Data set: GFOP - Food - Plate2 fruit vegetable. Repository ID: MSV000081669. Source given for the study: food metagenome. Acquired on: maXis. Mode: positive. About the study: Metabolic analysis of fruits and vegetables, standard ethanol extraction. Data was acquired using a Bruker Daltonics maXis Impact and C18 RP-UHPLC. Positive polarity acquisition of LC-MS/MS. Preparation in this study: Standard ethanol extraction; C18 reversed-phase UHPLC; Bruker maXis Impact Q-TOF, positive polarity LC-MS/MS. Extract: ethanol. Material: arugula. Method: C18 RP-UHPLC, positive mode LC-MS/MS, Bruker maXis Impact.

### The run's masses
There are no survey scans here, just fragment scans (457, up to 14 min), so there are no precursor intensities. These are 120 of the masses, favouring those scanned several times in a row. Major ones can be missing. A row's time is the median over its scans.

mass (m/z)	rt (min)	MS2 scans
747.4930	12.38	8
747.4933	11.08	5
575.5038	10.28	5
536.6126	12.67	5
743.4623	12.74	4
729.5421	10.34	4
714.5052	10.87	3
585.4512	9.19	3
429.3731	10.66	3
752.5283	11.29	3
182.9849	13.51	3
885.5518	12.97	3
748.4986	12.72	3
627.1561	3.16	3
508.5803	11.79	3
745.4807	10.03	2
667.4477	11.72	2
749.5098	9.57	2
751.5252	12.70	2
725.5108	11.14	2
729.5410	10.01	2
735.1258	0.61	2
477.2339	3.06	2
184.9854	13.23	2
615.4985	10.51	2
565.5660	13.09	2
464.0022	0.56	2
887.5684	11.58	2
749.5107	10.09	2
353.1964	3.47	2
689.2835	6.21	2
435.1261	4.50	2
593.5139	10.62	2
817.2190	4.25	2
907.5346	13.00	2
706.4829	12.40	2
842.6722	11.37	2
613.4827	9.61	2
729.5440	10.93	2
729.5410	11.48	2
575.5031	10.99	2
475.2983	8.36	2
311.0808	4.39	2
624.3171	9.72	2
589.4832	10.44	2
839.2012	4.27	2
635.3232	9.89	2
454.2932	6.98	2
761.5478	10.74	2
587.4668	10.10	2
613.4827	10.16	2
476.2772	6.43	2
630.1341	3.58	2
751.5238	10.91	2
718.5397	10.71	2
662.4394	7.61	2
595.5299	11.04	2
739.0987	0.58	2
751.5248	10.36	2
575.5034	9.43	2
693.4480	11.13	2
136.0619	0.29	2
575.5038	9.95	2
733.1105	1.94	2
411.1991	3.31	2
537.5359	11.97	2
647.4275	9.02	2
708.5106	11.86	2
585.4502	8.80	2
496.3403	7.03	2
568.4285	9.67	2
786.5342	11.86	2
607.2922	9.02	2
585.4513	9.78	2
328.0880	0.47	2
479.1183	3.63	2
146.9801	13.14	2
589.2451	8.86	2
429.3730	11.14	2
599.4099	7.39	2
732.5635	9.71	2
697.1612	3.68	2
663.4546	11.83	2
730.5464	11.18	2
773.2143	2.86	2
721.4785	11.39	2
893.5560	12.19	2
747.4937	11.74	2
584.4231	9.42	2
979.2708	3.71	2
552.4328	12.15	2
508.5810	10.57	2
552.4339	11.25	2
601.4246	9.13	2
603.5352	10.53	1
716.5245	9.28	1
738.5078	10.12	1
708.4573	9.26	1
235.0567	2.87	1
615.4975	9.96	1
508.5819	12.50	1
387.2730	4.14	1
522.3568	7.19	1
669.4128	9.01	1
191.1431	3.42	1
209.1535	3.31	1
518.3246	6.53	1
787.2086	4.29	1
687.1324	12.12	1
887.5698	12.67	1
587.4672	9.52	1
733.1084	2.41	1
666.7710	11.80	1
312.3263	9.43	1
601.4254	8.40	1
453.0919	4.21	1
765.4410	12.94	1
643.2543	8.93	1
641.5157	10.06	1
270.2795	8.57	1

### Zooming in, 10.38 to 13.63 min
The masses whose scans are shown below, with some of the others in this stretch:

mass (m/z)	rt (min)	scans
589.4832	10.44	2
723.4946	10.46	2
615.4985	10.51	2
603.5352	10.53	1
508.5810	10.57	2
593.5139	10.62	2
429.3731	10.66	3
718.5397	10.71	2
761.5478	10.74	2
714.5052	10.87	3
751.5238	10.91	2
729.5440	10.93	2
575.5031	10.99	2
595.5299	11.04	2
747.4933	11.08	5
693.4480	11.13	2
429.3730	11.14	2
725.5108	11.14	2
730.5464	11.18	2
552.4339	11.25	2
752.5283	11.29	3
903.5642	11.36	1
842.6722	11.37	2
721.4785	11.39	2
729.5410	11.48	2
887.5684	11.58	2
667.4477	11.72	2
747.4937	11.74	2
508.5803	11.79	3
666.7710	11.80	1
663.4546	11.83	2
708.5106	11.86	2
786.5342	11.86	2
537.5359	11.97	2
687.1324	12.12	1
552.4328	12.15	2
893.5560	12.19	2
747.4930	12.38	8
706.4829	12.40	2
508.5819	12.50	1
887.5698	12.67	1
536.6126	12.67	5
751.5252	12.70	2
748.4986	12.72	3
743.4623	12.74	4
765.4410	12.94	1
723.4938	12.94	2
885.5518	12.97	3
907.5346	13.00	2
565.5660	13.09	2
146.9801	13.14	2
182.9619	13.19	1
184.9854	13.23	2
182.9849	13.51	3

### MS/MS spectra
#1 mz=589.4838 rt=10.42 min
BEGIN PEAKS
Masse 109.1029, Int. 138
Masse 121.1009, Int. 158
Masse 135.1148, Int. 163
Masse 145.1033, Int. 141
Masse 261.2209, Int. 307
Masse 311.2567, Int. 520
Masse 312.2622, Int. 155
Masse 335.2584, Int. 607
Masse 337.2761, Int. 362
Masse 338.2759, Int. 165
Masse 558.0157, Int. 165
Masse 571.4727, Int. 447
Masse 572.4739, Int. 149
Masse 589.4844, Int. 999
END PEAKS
Ion C37H65O5+, likely [M+H]+ of C37H64O5; structure open.

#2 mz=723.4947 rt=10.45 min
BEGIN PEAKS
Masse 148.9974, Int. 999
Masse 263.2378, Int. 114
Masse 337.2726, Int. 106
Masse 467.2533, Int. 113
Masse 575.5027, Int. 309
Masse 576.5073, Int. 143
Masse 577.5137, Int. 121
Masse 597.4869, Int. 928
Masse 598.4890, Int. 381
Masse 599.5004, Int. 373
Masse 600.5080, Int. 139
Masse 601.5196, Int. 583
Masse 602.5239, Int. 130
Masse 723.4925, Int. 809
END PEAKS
Ion C39H73NaO8P+, likely [M+Na]+ of C39H73O8P; structure open. Class: Glycerophospholipids.
Peak assignments:
- 148.9974: C2H7NaO4P+
- 263.2378: C18H31O+
- 467.2533: C23H41NaO6P+
- 599.5004: C37H68NaO4+
- 723.4925: C39H73NaO8P+ precursor

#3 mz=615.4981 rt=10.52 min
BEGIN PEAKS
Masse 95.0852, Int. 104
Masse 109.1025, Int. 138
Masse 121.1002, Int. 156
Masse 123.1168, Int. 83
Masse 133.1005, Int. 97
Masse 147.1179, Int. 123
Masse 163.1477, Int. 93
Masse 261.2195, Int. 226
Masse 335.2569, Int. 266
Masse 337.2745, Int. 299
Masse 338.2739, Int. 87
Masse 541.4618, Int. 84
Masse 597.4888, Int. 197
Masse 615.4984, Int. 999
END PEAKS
Best ion formula, uncertain: C39H67O5+.

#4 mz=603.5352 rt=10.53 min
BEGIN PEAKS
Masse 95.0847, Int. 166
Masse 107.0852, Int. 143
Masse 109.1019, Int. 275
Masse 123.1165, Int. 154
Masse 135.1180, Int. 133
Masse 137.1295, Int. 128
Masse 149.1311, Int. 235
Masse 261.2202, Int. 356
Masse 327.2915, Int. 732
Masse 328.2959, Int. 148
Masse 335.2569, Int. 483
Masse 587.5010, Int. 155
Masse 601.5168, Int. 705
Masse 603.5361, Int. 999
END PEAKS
Best ion formula, uncertain: C39H71O4+.

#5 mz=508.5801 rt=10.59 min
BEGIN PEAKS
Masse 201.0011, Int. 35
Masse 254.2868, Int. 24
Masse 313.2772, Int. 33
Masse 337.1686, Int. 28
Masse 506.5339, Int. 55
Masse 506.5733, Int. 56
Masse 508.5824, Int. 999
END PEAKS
Best ion formula, uncertain: C35H74N+. A better scan would help confirm this.

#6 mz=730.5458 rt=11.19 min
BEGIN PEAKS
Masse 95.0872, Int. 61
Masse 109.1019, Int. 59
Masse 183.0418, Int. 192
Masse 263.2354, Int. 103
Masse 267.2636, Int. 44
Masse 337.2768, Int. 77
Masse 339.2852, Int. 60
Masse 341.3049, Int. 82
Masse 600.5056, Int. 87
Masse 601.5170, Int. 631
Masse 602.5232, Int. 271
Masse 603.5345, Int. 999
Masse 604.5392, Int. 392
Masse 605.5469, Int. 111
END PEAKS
Best ion formula, uncertain: C41H78O8P+. What was isolated is the M+1 isotope of that ion.

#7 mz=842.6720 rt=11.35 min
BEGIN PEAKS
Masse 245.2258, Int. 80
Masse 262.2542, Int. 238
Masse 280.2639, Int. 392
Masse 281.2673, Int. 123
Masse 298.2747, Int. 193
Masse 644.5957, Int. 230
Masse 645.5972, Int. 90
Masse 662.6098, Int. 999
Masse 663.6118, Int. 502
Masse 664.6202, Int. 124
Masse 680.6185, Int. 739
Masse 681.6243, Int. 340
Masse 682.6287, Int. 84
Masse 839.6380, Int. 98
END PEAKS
Tentatively the lipid HexCer 42:2;O4 (C48H91NO10, [M+H]+).
Peak assignments:
- 245.2258: C18H29+
- 280.2639: C18H34NO+
- 298.2747: C18H36NO2+
- 662.6098: C42H80NO4+
- 680.6185: C42H82NO5+

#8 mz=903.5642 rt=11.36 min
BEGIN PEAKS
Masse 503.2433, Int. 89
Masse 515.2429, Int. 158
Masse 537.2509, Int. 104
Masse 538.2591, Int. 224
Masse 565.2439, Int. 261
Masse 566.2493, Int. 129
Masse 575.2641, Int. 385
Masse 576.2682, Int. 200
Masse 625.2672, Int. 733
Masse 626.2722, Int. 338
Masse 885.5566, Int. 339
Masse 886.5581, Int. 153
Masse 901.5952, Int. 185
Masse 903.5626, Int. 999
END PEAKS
Best ion formula, uncertain: C55H75N4O7+. This spectrum alone may not be enough to confirm it.
Peak assignments:
- 537.2509: C32H33N4O4+
- 538.2591: C34H36NO5+
- 565.2439: C33H33N4O5+
- 575.2641: C35H35N4O4+
- 576.2682: C32H38N3O7+
- 625.2672: C35H37N4O7+
- 903.5626: C55H75N4O7+ precursor
Ranked candidates for C55H74N4O7 [M+H]+:
- C=Cc1c(C)c2cc3nc(c4c5nc(cc6[nH]c(cc1[nH]2)c(C)c6CC)C(C)=C5C(=O)OC4(O)C(=O)OC)C(CCC(=O)OCC=C(C)CCCC(C)CCCC(C)CCCC(C)C)C3C (0.11)
- none of these (0.89)

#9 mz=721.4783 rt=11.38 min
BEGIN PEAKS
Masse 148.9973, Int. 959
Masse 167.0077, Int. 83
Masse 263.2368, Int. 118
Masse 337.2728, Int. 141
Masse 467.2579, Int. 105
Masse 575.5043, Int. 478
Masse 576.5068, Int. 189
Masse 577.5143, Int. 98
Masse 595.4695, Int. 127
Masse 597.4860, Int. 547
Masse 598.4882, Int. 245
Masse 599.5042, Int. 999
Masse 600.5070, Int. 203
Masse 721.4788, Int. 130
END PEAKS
Composition C39H71NaO8P+; not identified further. Class: Glycerophospholipids.
Peak assignments:
- 148.9973: C2H7NaO4P+
- 167.0077: C2H9NaO5P+
- 263.2368: C18H31O+
- 575.5043: C37H67O4+
- 597.4860: C37H66NaO4+
- 721.4788: C39H71NaO8P+ precursor

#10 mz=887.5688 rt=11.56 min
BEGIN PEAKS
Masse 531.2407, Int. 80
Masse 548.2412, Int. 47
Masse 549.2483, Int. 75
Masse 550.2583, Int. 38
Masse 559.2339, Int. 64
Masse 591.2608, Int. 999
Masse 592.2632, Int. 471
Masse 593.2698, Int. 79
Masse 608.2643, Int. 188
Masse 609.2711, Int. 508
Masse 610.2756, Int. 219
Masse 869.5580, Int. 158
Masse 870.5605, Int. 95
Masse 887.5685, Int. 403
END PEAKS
Best ion formula, uncertain: C55H75N4O6+. This spectrum alone may not be enough to confirm it.
Peak assignments:
- 549.2483: C33H33N4O4+
- 559.2339: C34H31N4O4+
- 591.2608: C35H35N4O5+
- 608.2643: C35H36N4O6+•
- 609.2711: C35H37N4O6+
- 869.5580: C55H73N4O5+
- 887.5685: C55H75N4O6+ precursor
Ranked candidates for C55H74N4O6 [M+H]+:
- Bacteriochlorophyll B, CC=C1c2cc3[nH]c4c(c3C)C(=O)C(C(=O)OC)c4c3nc(cc4[nH]c(cc(n2)C1C)c(C(C)=O)c4C)C(C)C3CCC(=O)OCC=C(C)CCCC(C)CCCC(C)CCCC(C)C (0.12)
- C=Cc1c2[nH]c(c1C)C=C1NC(=C3c4[nH]c(c(C)c4C(=O)C3C(=O)OC)C=c3[nH]c(c(C=O)c3CC)=C2)C(CCC(=O)OCC=C(C)CCCC(C)CCCC(C)CCCC(C)C)C1C (0.04)
- none of these (0.84)

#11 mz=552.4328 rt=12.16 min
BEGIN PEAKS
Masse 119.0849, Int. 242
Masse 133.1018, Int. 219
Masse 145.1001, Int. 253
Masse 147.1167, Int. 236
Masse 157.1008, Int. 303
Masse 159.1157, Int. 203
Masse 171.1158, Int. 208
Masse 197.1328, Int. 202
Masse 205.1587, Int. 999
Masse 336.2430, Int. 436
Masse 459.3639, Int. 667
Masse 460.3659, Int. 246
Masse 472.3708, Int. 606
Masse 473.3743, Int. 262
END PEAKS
Small ions: 157.1008 C12H13+, 147.1167 C11H15+, 133.1018 C10H13+.

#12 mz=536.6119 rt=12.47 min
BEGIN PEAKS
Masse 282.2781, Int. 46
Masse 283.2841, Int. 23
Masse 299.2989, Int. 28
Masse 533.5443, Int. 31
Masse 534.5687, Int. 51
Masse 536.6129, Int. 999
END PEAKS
Best ion formula, uncertain: C37H78N+. A better scan would help confirm this.

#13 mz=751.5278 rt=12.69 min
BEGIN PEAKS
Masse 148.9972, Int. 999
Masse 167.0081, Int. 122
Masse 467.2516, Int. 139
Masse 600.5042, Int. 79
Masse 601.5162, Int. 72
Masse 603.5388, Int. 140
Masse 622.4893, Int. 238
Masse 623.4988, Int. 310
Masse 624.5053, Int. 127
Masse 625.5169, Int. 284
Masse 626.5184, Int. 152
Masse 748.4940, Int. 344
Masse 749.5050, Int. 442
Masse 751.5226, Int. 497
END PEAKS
Ion C41H77NaO8P+, likely [M+Na]+ of C41H77O8P; structure open. Class: Glycerophospholipids.
Peak assignments:
- 148.9972: C2H7NaO4P+
- 167.0081: C2H9NaO5P+
- 467.2516: C23H41NaO6P+
- 601.5162: C37H70NaO4+
- 751.5226: C41H77NaO8P+ precursor

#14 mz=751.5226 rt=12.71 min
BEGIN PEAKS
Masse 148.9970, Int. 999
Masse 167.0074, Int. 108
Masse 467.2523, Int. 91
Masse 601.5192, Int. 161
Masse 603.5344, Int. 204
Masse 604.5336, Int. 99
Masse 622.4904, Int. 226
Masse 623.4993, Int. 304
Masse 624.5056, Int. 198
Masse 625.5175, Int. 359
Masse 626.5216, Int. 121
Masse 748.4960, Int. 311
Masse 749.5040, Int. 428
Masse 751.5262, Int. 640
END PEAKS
Ion C41H77NaO8P+, likely [M+Na]+ of C41H77O8P; structure open.
Peak assignments:
- 148.9970: C2H7NaO4P+
- 167.0074: C2H9NaO5P+
- 467.2523: C23H41NaO6P+
- 751.5262: C41H77NaO8P+ precursor

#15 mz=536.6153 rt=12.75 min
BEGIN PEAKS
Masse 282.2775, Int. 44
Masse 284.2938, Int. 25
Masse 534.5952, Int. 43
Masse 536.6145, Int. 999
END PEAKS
Best ion formula, uncertain: C37H78N+. A better scan would help confirm this.

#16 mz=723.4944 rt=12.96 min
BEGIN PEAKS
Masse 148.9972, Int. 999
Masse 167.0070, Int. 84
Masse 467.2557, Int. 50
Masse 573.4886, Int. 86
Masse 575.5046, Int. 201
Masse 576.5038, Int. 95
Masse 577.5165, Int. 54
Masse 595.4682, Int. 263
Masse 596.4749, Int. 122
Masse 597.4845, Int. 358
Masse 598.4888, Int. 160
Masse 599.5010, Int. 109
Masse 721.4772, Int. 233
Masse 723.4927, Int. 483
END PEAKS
Tentatively CCCCCC=CCC=CCCCCCCCC(=O)OCC(COP(=O)(O)OCC)OC(=O)CCCCCCCCCCCCCCC or a related isomer (C39H73O8P, [M+Na]+).
Peak assignments:
- 148.9972: C2H7NaO4P+
- 573.4886: C37H65O4+
- 575.5046: C37H67O4+
- 577.5165: C35H70NaO4+
- 599.5010: C37H68NaO4+
- 723.4927: C39H73NaO8P+ precursor

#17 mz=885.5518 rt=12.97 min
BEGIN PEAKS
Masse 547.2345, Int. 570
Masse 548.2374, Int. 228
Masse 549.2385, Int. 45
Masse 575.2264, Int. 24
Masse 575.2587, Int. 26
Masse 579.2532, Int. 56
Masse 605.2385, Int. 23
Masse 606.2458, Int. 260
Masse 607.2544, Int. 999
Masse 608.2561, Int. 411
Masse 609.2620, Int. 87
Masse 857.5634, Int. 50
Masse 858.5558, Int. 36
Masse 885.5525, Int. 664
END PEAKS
Ion C55H73N4O6+, likely [M+H]+ of C55H72N4O6; structure open. Class: Tetrapyrroles and derivatives.
Peak assignments:
- 547.2345: C33H31N4O4+
- 606.2458: C35H34N4O6+•
- 607.2544: C35H35N4O6+
- 885.5525: C55H73N4O6+ precursor

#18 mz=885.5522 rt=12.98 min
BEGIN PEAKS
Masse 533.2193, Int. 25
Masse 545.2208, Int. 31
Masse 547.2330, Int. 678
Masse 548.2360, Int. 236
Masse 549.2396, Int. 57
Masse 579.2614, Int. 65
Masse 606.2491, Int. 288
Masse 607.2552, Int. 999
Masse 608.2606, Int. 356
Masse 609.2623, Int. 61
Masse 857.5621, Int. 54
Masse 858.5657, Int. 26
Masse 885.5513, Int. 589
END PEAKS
Ion C55H73N4O6+, likely [M+H]+ of C55H72N4O6; structure open. Class: Tetrapyrroles and derivatives.
Peak assignments:
- 547.2330: C33H31N4O4+
- 579.2614: C34H35N4O5+
- 606.2491: C35H34N4O6+•
- 607.2552: C35H35N4O6+
- 885.5513: C55H73N4O6+ precursor

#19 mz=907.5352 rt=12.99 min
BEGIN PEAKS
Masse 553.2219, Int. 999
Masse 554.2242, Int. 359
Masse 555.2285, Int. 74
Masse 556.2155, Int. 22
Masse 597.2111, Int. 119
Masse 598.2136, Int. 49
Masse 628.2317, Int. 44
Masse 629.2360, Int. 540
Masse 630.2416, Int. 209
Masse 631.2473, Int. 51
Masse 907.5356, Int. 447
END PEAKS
Comes out with scan 17, and the two masses fit one molecule, C55H72N4O6, as [M+H]+ there and [M+Na]+ here. The ion is then C55H72N4NaO6+.
Peak assignments:
- 597.2111: C34H30N4NaO5+
- 629.2360: C35H34N4NaO6+
- 907.5356: C55H72N4NaO6+ precursor
Ranked candidates for C55H72N4O6 [M+Na]+:
- Pheophytin-b, C=Cc1c(C)c2cc3nc(c4c5[nH]c(cc6nc(cc1[nH]2)C(C=O)=C6CC)c(C)c5C(=O)C4C(=O)OC)C(CCC(=O)OCC=C(C)CCCC(C)CCCC(C)CCCC(C)C)C3C (0.12)
- none of these (0.88)

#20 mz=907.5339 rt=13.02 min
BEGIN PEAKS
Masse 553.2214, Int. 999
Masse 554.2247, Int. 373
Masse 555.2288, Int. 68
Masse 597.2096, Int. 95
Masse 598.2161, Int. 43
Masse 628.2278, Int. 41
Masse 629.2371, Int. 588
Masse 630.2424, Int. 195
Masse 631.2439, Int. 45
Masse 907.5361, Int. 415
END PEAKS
Comes out with scan 17, and together they fit one molecule, C55H72N4O6, as [M+H]+ there and [M+Na]+ here. That would make the ion C55H72N4NaO6+.
Peak assignments:
- 597.2096: C34H30N4NaO5+
- 907.5361: C55H72N4NaO6+ precursor
Ranked candidates for C55H72N4O6 [M+Na]+:
- Pheophytin-b, C=Cc1c(C)c2cc3nc(c4c5[nH]c(cc6nc(cc1[nH]2)C(C=O)=C6CC)c(C)c5C(=O)C4C(=O)OC)C(CCC(=O)OCC=C(C)CCCC(C)CCCC(C)CCCC(C)C)C3C (0.12)
- none of these (0.88)

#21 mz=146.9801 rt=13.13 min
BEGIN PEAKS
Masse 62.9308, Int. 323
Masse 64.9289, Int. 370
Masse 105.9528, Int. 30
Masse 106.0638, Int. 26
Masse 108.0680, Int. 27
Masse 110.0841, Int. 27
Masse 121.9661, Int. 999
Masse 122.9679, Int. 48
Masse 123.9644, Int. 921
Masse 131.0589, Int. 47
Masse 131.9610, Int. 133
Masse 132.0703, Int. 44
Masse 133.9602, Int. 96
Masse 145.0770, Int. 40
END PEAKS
Likely inorganic or metal-containing ion.

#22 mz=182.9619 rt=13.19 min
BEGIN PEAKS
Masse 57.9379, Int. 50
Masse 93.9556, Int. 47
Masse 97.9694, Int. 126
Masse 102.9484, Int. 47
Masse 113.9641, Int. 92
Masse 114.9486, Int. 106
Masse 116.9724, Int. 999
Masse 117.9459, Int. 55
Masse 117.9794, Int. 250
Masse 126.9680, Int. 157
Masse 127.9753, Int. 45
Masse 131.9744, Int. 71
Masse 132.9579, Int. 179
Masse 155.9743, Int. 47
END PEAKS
Likely inorganic or metal-containing ion.

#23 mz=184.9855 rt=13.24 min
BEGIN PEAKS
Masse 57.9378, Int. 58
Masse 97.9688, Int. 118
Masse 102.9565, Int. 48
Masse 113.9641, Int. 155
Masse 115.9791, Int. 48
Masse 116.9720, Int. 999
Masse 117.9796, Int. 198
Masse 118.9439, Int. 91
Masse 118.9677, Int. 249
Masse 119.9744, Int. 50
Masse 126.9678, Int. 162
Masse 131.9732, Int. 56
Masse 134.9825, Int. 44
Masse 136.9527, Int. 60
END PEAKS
Likely inorganic or metal-containing ion.

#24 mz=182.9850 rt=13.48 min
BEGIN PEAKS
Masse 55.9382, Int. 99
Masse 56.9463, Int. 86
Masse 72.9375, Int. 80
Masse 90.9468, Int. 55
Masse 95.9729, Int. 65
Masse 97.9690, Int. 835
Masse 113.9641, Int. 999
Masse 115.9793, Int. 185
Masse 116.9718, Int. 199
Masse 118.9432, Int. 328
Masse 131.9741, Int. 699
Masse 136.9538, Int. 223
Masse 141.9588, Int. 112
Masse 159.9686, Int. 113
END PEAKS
Likely inorganic or metal-containing ion.

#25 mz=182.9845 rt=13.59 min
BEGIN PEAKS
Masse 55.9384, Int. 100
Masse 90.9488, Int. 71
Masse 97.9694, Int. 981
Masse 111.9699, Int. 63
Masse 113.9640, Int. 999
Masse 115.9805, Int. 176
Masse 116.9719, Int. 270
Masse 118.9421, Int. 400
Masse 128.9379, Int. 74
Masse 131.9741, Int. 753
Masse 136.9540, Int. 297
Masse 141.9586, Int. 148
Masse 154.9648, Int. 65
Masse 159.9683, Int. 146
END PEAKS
Likely inorganic or metal-containing ion.

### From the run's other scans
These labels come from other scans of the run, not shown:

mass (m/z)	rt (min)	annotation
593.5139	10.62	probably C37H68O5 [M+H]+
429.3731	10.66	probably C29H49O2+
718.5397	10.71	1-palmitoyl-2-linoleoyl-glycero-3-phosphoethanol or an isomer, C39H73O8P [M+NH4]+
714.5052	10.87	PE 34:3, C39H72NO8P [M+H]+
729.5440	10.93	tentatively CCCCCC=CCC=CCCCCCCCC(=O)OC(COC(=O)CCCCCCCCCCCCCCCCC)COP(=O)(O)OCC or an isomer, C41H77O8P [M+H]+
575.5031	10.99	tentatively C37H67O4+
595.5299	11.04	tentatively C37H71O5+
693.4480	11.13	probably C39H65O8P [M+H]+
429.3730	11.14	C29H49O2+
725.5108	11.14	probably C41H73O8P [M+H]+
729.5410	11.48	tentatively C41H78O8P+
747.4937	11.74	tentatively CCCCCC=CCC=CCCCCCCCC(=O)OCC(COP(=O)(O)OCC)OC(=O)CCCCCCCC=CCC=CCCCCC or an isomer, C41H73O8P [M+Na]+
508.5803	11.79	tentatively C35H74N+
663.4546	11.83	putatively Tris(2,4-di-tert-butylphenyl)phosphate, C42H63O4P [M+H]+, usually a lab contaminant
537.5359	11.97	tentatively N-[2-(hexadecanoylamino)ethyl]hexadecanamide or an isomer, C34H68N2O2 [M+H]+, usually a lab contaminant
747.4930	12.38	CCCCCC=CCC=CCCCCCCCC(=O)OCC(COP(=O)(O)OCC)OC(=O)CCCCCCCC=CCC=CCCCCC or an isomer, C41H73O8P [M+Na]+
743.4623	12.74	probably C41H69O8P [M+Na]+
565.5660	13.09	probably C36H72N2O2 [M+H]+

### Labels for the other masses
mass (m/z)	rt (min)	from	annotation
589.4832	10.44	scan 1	probably C37H64O5 [M+H]+
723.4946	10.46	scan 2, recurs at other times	probably C39H73O8P [M+Na]+ (perhaps background, or a peak's tail)
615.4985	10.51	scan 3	tentatively C39H67O5+
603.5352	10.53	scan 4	tentatively C39H71O4+
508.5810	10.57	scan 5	tentatively C35H74N+
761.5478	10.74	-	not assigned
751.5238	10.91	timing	probably [M+Na]+ of the molecule that gives 729.5440 (C41H77O8P)
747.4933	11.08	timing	probably [M+Na]+ of the molecule that gives 725.5108 (C41H73O8P)
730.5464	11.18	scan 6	perhaps an isotope peak of C41H78O8P+
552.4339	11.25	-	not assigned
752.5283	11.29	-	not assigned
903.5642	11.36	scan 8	tentatively C55H75N4O7+
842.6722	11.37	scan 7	tentatively HexCer 42:2;O4, C48H91NO10 [M+H]+
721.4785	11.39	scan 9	C39H71NaO8P+
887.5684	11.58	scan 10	tentatively C55H75N4O6+
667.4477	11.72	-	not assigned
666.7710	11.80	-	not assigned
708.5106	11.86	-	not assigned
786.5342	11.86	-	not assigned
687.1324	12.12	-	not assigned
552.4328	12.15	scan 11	not assigned
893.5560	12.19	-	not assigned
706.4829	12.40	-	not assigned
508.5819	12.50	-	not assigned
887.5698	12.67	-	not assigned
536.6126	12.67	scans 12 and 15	tentatively C37H78N+
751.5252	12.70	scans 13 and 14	probably C41H77O8P [M+Na]+
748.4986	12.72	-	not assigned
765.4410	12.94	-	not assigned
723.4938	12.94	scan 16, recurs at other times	tentatively CCCCCC=CCC=CCCCCCCCC(=O)OCC(COP(=O)(O)OCC)OC(=O)CCCCCCCCCCCCCCC or an isomer, C39H73O8P [M+Na]+ (perhaps background, or a peak's tail)
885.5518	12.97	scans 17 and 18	probably C55H72N4O6 [M+H]+
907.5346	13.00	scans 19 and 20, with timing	probably [M+Na]+ of the molecule that gives 885.5518 (C55H72N4O6)
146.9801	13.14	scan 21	probably an inorganic or metal-containing ion
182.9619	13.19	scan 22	probably an inorganic or metal-containing ion
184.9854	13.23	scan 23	probably an inorganic or metal-containing ion
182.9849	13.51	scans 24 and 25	probably an inorganic or metal-containing ion

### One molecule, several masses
- At 10.93 min, 2 masses probably come from one molecule, tentatively CCCCCC=CCC=CCCCCCCCC(=O)OC(COC(=O)CCCCCCCCCCCCCCCCC)COP(=O)(O)OCC or an isomer (C41H77O8P): 729.5440 [M+H]+ and 751.5238 [M+Na]+.
- At 11.14 min, 2 masses probably come from one molecule, C41H73O8P: 725.5108 [M+H]+ and 747.4933 [M+Na]+.
- At 12.97 min, 2 masses probably come from one molecule, C55H72N4O6: 885.5518 [M+H]+ and 907.5346 [M+Na]+.